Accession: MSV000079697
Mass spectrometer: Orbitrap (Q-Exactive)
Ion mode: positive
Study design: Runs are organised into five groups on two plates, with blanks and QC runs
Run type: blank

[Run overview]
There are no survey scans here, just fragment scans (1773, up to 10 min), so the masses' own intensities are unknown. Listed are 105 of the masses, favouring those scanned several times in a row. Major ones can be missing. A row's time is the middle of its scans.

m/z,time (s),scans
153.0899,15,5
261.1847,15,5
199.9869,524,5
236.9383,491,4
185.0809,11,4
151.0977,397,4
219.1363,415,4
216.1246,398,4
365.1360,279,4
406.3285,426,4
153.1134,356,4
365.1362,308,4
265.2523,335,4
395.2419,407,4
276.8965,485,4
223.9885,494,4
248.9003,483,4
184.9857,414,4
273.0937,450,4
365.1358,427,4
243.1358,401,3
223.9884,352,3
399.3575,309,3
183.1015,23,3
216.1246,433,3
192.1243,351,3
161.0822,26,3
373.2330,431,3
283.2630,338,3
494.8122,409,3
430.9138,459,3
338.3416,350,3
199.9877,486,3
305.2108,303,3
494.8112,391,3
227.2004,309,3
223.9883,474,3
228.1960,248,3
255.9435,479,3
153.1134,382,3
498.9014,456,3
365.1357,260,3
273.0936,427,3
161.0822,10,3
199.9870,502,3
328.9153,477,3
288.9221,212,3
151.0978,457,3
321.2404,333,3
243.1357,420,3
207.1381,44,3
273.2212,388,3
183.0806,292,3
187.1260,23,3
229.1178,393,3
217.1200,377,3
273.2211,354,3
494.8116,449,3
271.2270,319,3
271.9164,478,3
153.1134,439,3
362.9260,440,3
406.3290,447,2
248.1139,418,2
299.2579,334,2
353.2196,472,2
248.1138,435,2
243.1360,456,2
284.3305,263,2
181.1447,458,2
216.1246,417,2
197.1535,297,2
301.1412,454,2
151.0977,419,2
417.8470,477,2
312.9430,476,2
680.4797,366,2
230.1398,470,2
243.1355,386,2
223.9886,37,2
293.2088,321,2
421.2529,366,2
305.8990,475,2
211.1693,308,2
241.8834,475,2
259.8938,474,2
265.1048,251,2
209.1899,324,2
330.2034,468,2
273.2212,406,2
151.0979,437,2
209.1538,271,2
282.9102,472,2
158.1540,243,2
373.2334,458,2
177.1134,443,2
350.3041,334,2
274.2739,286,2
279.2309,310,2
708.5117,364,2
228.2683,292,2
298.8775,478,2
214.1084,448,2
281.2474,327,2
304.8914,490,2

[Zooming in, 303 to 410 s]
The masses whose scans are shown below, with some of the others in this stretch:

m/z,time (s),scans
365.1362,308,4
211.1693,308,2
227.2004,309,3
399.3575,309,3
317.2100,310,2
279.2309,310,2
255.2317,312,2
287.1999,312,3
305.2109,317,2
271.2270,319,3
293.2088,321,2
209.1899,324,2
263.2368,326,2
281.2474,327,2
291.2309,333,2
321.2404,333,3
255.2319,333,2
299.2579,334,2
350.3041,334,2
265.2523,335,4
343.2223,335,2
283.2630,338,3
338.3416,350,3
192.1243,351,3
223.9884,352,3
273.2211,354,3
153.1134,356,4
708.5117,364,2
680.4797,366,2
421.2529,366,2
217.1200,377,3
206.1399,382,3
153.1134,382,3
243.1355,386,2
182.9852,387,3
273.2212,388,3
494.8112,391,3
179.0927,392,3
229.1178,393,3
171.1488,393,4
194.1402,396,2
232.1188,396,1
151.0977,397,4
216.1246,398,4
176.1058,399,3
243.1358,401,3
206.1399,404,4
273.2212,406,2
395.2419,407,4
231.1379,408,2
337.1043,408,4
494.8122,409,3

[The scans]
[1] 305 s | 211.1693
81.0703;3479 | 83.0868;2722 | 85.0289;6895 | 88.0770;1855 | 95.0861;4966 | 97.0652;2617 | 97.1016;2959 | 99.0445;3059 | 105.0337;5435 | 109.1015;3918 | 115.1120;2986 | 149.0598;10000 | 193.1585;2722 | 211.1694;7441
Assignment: C13H23O2+; most likely C13H22O2 as [M+H]+. No structure assigned. (p = 0.82).
Fragment ions:
  81.0703 C6H9+
  85.0289 C4H5O2+
  95.0861 C7H11+
  97.0652 C6H9O+
  97.1016 C7H13+
  99.0445 C5H7O2+
  109.1015 C8H13+
  115.1120 C7H15O+ (loss of C6H8O)
  193.1585 C13H21O+ (loss of H2O)
  211.1694 C13H23O2+ (precursor)

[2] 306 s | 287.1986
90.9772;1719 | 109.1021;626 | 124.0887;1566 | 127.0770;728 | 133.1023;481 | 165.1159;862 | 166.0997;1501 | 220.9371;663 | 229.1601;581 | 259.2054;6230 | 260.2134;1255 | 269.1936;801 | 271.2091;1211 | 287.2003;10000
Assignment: Losses from the precursor: CO to 259.2054. Fragments with one fitting formula: 133.1023 C10H13+, 109.1021 C8H13+.

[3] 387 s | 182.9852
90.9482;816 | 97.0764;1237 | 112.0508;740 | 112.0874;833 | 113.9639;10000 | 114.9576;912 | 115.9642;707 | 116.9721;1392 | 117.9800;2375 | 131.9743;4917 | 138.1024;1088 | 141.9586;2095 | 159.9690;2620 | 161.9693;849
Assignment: Likely inorganic or metal-containing ion. (p = 0.80)

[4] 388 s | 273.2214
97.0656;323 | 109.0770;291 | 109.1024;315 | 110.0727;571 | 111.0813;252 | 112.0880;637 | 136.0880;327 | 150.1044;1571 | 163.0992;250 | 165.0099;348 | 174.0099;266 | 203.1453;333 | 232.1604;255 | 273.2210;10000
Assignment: Ion formula probably C19H29O+. This scan alone may not settle the call. (p = 0.84).
Fragment ions:
  97.0656 C6H9O+
  109.1024 C8H13+
  111.0813 C7H11O+
  136.0880 C9H12O+•
  150.1044 C10H14O+•
  273.2210 C19H29O+ (precursor)

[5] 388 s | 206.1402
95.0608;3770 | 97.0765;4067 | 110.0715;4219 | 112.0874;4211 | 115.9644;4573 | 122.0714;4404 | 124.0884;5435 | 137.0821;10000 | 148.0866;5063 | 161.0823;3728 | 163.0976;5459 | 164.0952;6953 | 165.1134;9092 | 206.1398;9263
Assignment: Ion formula probably C10H16N5+. (p = 0.68).
Fragment ions:
  95.0608 C5H7N2+
  97.0765 C5H9N2+
  110.0715 C5H8N3+ (loss of C5H8N2)
  112.0874 C5H10N3+ (loss of C5H6N2)
  122.0714 C6H8N3+ (loss of C4H8N2)
  137.0821 C6H9N4+ (loss of C4H7N)
  148.0866 C8H10N3+ (loss of C2H6N2)
  161.0823 C8H9N4+ (loss of C2H7N)
  163.0976 C8H11N4+ (loss of C2H5N)
  165.1134 C8H13N4+ (loss of C2H3N)
  206.1398 C10H16N5+ (precursor)

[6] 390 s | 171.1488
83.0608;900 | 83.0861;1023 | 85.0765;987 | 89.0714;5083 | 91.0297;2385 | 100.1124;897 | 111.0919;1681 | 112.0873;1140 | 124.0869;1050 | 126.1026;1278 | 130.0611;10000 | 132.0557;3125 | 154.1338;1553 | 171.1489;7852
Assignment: Ion formula probably C9H19N2O+. This scan alone may not settle the call.

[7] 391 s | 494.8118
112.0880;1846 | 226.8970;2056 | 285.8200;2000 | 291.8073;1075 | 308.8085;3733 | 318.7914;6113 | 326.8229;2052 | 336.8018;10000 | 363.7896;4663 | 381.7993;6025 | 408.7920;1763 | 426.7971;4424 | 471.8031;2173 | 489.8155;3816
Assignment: Likely inorganic or metal-containing ion. (p = 0.80)

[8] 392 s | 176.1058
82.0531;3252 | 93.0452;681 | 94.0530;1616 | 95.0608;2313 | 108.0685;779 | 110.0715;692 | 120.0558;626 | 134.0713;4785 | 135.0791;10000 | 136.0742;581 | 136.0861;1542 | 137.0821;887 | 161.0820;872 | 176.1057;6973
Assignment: Fragments with one fitting formula: 134.0713 C7H8N3+, 120.0558 C6H6N3+, 110.0715 C5H8N3+.

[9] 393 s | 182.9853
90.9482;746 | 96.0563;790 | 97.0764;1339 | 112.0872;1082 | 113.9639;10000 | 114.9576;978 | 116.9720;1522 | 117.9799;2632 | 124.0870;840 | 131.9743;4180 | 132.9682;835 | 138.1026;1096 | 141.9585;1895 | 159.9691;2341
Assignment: Likely inorganic or metal-containing ion. (p = 0.80)

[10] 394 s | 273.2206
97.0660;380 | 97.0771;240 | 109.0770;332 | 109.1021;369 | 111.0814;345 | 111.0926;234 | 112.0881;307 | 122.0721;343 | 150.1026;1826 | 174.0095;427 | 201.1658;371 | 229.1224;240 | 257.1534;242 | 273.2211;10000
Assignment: Ion formula probably C19H29O+. This scan alone may not settle the call.

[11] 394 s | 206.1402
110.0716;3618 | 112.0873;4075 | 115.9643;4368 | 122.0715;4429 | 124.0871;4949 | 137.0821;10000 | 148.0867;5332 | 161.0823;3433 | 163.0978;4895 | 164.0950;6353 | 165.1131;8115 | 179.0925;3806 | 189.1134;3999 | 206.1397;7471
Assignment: Ion formula probably C10H16N5+. (p = 0.68).
Fragment ions:
  110.0716 C5H8N3+ (loss of C5H8N2)
  112.0873 C5H10N3+ (loss of C5H6N2)
  122.0715 C6H8N3+ (loss of C4H8N2)
  124.0871 C6H10N3+ (loss of C4H6N2)
  137.0821 C6H9N4+ (loss of C4H7N)
  148.0867 C8H10N3+ (loss of C2H6N2)
  161.0823 C8H9N4+ (loss of C2H7N)
  163.0978 C8H11N4+ (loss of C2H5N)
  165.1131 C8H13N4+ (loss of C2H3N)
  189.1134 C10H13N4+ (loss of NH3)
  206.1397 C10H16N5+ (precursor)

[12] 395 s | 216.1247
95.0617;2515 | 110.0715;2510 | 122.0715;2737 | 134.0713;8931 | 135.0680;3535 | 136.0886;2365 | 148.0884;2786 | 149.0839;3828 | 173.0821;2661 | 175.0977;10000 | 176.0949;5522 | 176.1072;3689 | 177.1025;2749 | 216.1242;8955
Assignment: Ion formula probably C11H14N5+. The call may need more than this one scan.

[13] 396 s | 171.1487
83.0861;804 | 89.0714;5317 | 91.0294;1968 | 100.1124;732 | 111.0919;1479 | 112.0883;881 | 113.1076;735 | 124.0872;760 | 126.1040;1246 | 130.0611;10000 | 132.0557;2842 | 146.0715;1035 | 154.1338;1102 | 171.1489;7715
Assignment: Ion formula probably C9H19N2O+. This scan alone may not settle the call.

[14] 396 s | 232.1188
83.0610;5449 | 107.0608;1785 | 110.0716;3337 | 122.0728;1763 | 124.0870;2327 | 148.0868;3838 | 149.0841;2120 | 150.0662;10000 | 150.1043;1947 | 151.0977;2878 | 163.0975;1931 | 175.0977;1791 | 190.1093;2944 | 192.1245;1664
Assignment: Ion formula probably C11H14N5O+. Another ion of the same compound would help confirm this. (p = 0.86).
Fragment ions:
  83.0610 C4H7N2+
  107.0608 C6H7N2+
  110.0716 C5H8N3+
  122.0728 C8H10O+•
  124.0870 C6H10N3+
  148.0868 C8H10N3+ (loss of C3H4N2O)
  149.0841 C9H11NO+•
  150.0662 C7H8N3O+ (loss of C4H6N2)
  151.0977 C7H11N4+ (loss of C4H3NO)
  163.0975 C8H11N4+ (loss of C3H3NO)
  175.0977 C9H11N4+ (loss of C2H3NO)
  190.1093 C9H12N5+ (loss of C2H2O)

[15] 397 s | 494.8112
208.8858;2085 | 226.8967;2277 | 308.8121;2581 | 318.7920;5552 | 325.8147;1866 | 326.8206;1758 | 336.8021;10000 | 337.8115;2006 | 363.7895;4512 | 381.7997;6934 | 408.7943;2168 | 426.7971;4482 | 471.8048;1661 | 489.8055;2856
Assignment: Likely inorganic or metal-containing ion. (p = 0.80)

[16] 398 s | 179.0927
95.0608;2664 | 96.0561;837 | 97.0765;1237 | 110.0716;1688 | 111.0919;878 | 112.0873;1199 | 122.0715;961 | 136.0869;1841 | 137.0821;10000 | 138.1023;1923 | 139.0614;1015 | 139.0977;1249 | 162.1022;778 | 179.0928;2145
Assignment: C8H11N4O+; most likely C8H10N4O as [M+H]+. No structure assigned. (p = 0.83).
Fragment ions:
  95.0608 C5H7N2+ (loss of C3H4N2O)
  96.0561 C4H6N3+ (loss of C4H5NO)
  97.0765 C5H9N2+ (loss of C3H2N2O)
  110.0716 C5H8N3+ (loss of C3H3NO)
  111.0919 C6H11N2+ (loss of C2N2O)
  112.0873 C5H10N3+ (loss of C3HNO)
  122.0715 C6H8N3+ (loss of C2H3NO)
  136.0869 C7H10N3+ (loss of HNCO)
  137.0821 C6H9N4+ (loss of C2H2O)
  139.0614 C5H7N4O+ (loss of C3H4)
  179.0928 C8H11N4O+ (precursor)

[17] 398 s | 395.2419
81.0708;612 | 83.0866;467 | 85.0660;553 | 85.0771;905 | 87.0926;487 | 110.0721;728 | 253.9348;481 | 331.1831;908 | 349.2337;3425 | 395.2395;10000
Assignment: Ion formula probably C20H36NaO6+. This scan alone may not settle the call.

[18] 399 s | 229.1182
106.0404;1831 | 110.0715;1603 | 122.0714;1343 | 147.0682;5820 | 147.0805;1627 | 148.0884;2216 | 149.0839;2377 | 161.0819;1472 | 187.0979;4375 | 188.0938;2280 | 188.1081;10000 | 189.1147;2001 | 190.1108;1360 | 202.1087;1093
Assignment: Ion formula probably C11H13N6+. The call may need more than this one scan.

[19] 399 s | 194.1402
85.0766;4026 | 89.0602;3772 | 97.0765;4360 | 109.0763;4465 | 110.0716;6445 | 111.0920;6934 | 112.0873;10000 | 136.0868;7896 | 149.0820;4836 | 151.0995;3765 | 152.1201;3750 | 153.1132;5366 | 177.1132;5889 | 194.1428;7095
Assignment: Losses from the precursor: NH3 to 177.1132, C2H7N to 149.0820. Ranked ion formulas (unconfirmed): C9H16N5+, score 0.87. Top candidate: [M+H]+ of C9H15N5. If C9H16N5+: peaks explained: 153.1132 C7H13N4+, 149.0820 C7H9N4+, 136.0868 C7H10N3+, 112.0873 C5H10N3+, 111.0920 C6H11N2+, 110.0716 C5H8N3+, 109.0763 C6H9N2+, 97.0765 C5H9N2+, 85.0766 C4H9N2+.

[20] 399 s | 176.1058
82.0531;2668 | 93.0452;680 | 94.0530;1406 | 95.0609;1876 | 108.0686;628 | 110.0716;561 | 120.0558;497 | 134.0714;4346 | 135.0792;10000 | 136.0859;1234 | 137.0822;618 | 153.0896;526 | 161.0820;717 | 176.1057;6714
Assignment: Fragments with one fitting formula: 134.0714 C7H8N3+, 110.0716 C5H8N3+.

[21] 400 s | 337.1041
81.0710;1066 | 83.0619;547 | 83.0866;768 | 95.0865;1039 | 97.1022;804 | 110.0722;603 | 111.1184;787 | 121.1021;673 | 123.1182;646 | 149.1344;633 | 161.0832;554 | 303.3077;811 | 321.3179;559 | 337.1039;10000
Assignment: Ion formula probably C18H18NaO5+.

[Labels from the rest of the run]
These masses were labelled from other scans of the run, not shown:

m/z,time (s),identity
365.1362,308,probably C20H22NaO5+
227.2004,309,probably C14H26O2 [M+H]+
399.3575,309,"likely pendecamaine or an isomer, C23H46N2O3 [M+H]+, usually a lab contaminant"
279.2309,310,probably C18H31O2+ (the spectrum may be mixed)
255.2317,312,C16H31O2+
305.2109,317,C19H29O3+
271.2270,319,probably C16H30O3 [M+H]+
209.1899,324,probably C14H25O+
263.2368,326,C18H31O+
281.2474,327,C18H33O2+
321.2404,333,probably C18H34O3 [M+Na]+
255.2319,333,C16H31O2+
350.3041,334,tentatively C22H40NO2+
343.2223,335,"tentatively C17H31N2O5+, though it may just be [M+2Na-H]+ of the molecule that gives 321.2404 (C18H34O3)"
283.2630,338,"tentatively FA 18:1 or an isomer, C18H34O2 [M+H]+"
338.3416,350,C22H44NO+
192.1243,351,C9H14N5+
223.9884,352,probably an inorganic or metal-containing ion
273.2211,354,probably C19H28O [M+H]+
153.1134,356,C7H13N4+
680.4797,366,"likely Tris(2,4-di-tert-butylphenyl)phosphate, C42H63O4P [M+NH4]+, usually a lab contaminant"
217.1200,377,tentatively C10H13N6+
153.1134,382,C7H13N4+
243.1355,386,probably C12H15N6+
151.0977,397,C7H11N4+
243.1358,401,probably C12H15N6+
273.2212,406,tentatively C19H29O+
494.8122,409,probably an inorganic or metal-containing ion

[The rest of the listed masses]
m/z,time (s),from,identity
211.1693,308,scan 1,probably C13H22O2 [M+H]+
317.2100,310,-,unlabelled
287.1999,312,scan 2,unlabelled
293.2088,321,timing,probably [M+Na]+ of the molecule that gives 271.2270 (C16H30O3)
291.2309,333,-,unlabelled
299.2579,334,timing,probably [M+H]+ of the molecule that gives 321.2404 (C18H34O3)
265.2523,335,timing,probably [M+H-H2O]+ of the molecule that gives 283.2630 (tentatively FA 18:1 or an isomer)
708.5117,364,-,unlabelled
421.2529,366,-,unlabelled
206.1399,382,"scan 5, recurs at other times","tentatively C10H16N5+ (perhaps background, or a peak's tail)"
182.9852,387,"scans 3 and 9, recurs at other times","probably an inorganic or metal-containing ion (perhaps background, or a peak's tail)"
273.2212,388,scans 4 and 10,tentatively C19H29O+
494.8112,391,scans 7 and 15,probably an inorganic or metal-containing ion
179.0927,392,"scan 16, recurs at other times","probably C8H10N4O [M+H]+ (perhaps background, or a peak's tail)"
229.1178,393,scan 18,tentatively C11H13N6+
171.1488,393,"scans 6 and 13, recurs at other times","tentatively C9H19N2O+ (perhaps background, or a peak's tail)"
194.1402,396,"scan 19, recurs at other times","unlabelled (perhaps background, or a peak's tail)"
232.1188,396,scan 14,tentatively C11H14N5O+
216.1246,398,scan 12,tentatively C11H14N5+
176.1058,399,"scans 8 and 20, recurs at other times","unlabelled (perhaps background, or a peak's tail)"
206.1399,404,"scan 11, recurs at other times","tentatively C10H16N5+ (perhaps background, or a peak's tail)"
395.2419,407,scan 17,tentatively C20H36NaO6+
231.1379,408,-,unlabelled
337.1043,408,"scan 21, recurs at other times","tentatively C18H18NaO5+ (perhaps background, or a peak's tail)"

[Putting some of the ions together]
- At 319 s, 2 masses probably come from one molecule, C16H30O3: 271.2270 [M+H]+ and 293.2088 [M+Na]+.
- At 333 s, 2 masses probably come from one molecule, C18H34O3: 321.2404 [M+Na]+ and 299.2579 [M+H]+.
- At 338 s, 2 masses probably come from one molecule, tentatively FA 18:1 or an isomer (C18H34O2): 283.2630 [M+H]+ and 265.2523 [M+H-H2O]+.